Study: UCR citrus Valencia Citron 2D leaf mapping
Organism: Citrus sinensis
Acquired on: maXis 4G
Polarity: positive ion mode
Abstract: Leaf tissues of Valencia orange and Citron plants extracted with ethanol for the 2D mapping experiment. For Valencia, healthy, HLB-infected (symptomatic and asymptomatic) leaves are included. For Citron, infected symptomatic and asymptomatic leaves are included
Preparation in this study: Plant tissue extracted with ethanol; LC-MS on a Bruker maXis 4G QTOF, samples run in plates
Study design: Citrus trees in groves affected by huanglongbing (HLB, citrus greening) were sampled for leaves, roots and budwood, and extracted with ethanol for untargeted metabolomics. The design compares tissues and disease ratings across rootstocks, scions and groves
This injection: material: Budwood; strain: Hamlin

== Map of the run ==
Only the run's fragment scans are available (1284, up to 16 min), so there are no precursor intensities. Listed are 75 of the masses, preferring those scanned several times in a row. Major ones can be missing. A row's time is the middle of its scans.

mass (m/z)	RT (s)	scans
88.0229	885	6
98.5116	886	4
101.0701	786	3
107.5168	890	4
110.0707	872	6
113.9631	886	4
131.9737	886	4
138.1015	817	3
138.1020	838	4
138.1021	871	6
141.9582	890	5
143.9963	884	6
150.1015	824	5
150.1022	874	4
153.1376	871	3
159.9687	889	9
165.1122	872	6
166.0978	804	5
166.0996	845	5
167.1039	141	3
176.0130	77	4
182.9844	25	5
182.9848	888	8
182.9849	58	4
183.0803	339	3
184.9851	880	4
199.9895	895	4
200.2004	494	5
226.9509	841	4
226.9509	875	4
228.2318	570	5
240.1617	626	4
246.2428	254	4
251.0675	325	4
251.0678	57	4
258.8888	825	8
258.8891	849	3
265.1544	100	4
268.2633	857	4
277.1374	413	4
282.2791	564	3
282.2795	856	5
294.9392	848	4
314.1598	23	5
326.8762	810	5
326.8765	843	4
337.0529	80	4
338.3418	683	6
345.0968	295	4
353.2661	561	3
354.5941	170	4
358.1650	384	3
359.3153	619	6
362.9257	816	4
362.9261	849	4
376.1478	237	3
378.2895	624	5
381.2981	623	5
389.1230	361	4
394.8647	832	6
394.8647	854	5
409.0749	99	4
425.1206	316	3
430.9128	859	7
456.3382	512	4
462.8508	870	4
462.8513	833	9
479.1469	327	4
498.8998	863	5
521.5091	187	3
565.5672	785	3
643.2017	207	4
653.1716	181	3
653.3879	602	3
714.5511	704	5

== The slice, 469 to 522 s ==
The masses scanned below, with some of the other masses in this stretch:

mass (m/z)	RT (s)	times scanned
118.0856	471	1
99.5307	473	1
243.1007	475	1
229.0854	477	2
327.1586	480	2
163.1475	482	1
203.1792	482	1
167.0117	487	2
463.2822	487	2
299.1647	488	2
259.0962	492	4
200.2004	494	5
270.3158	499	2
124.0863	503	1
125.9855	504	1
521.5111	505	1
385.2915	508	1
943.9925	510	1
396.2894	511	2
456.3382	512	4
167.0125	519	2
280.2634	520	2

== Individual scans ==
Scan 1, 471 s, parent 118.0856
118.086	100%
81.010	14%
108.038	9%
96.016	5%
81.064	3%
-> Ion formula C5H12NO2+; adduct and structure open. A better scan would help confirm this.

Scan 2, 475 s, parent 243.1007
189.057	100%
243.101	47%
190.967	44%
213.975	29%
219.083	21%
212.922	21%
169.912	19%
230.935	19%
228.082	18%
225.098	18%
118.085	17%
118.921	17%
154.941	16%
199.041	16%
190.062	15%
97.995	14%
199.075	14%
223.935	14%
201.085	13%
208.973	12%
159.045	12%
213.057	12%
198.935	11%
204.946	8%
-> Tentative composition C15H15O3+. A better scan would help confirm this. Much of the strong signal is not assigned to this ion.

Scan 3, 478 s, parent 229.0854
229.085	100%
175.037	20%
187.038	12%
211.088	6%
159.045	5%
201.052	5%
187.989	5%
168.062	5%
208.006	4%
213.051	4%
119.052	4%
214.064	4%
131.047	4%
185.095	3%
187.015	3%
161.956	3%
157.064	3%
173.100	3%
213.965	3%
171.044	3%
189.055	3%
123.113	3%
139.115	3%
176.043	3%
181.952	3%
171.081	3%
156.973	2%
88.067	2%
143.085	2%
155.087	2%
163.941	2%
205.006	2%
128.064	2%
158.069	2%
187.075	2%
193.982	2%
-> Ion formula C14H13O3+; adduct and structure open. A better scan would help confirm this.

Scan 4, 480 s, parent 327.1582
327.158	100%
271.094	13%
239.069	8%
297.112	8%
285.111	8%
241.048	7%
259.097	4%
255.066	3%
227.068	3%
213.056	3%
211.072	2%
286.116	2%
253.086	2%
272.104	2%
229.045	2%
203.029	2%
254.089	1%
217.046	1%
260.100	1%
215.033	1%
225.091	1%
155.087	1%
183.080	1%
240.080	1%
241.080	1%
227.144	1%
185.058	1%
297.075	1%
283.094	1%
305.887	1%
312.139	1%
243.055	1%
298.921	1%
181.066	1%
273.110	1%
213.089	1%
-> Tentative composition C20H23O4+. A better scan would help confirm this. Confidence 0.86.
Fragment ions: 183.080 C13H11O+; 185.058 C12H9O2+; 213.089 C14H13O2+; 215.033 C12H7O4+; 239.069 C15H11O3+ loss of C5H12O; 241.048 C14H9O4+ loss of C6H14; 253.086 C16H13O3+ loss of C4H10O; 271.094 C16H15O4+ loss of C4H8; 272.104 C16H16O4+•; 283.094 C17H15O4+ loss of C3H8; 285.111 C17H17O4+ loss of C3H6; 327.158 C20H23O4+ precursor
Chance of each structure for C20H22O4 [M+H]+: C=CCc1cc(OC)c(O)c(-c2cc(CC=C)c(O)c(OC)c2)c1: 7%; C=CCc1cc(O)c(-c2c(O)cc(CC=C)cc2OC)c(OC)c1: 4%; something else: 89%

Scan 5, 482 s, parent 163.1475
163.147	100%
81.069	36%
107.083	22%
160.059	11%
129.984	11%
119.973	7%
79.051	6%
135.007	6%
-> Ion formula C12H19+; adduct and structure open. A better scan would help confirm this.

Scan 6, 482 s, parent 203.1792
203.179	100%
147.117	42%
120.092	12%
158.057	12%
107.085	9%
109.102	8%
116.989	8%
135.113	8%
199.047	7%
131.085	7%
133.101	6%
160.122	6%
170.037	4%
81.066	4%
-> Tentative composition C15H23+. Confidence 0.88.
Fragment ions: 107.085 C8H11+ loss of C7H12; 120.092 C9H12+•; 131.085 C10H11+ loss of C5H12; 133.101 C10H13+ loss of C5H10; 147.117 C11H15+ loss of C4H8; 203.179 C15H23+ precursor

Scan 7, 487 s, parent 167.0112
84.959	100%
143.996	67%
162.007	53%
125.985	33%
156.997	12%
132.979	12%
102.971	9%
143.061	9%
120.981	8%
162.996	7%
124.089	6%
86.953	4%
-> Likely inorganic or metal-containing ion. Confidence 0.80.

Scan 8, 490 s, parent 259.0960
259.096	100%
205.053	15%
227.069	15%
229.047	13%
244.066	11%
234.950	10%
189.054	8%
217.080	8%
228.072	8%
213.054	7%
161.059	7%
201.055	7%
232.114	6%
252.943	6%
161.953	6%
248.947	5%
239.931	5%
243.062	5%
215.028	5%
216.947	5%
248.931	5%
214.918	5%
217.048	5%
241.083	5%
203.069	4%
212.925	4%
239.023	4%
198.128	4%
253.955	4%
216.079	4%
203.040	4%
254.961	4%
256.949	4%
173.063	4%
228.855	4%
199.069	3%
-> Tentative composition C15H15O4+.

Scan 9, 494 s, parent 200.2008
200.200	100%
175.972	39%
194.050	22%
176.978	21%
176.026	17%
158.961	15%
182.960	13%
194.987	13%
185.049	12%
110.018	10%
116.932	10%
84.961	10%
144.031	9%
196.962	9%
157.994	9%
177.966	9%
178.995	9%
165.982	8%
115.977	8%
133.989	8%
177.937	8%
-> Tentative composition C12H26NO+. A better scan would help confirm this. Much of the strong signal is not assigned to this ion.

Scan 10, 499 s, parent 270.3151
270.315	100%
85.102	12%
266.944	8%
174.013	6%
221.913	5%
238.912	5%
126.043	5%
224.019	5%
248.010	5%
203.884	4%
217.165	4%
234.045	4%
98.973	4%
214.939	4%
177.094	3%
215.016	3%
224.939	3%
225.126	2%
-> Ion formula C18H40N+; adduct and structure open.

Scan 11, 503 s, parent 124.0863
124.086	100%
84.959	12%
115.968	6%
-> Tentative composition C6H10N3+. A better scan would help confirm this.

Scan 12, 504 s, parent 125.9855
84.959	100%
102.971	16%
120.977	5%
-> Likely calcium adduct ion: CaC3H4NO2+. Confidence 0.65.

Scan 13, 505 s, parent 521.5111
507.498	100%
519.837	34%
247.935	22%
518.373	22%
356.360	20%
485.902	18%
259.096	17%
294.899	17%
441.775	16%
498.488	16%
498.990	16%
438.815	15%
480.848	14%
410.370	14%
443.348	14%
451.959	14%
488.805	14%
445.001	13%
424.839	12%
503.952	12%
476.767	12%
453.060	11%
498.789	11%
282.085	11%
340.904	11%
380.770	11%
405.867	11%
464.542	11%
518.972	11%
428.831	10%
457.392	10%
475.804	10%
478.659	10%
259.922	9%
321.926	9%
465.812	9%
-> Likely inorganic or metal-containing ion. Confidence 0.65.

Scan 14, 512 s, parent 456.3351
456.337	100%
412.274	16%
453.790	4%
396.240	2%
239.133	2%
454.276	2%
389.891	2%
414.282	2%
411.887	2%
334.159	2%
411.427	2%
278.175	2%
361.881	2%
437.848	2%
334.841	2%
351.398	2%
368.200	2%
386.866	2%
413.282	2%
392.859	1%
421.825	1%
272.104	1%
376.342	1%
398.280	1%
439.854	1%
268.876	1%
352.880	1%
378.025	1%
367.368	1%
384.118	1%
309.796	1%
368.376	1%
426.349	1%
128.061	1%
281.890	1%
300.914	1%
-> Tentative composition C31H42N3+. A better scan would help confirm this.

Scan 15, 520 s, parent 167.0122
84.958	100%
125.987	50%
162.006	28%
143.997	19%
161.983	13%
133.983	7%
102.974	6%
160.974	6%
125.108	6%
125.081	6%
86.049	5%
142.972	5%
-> Likely inorganic or metal-containing ion. Confidence 0.80.

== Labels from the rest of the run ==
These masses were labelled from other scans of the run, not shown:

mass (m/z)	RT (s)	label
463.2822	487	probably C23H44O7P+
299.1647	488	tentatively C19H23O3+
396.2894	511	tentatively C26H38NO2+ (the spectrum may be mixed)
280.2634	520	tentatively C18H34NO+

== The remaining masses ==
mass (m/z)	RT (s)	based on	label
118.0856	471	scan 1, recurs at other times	probably C5H12NO2+ (perhaps background, or a peak's tail)
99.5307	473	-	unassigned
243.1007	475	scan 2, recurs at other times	tentatively C15H15O3+ (the spectrum may be mixed) (perhaps background, or a peak's tail)
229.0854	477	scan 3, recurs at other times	probably C14H13O3+ (perhaps background, or a peak's tail)
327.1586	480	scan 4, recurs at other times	tentatively C20H23O4+ (perhaps background, or a peak's tail)
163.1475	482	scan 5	probably C12H19+
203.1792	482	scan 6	tentatively C15H23+
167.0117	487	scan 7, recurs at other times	probably an inorganic or metal-containing ion (perhaps background, or a peak's tail)
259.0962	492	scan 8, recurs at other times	tentatively C15H15O4+ (perhaps background, or a peak's tail)
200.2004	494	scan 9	tentatively C12H26NO+ (the spectrum may be mixed)
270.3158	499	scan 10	probably C18H40N+
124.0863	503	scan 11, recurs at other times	tentatively C6H10N3+ (perhaps background, or a peak's tail)
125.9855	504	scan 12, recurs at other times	probably a calcium adduct ion (perhaps background, or a peak's tail)
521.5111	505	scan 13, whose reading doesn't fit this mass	unassigned
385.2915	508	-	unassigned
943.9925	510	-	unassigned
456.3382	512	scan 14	tentatively C31H42N3+
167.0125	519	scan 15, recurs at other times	probably an inorganic or metal-containing ion (perhaps background, or a peak's tail)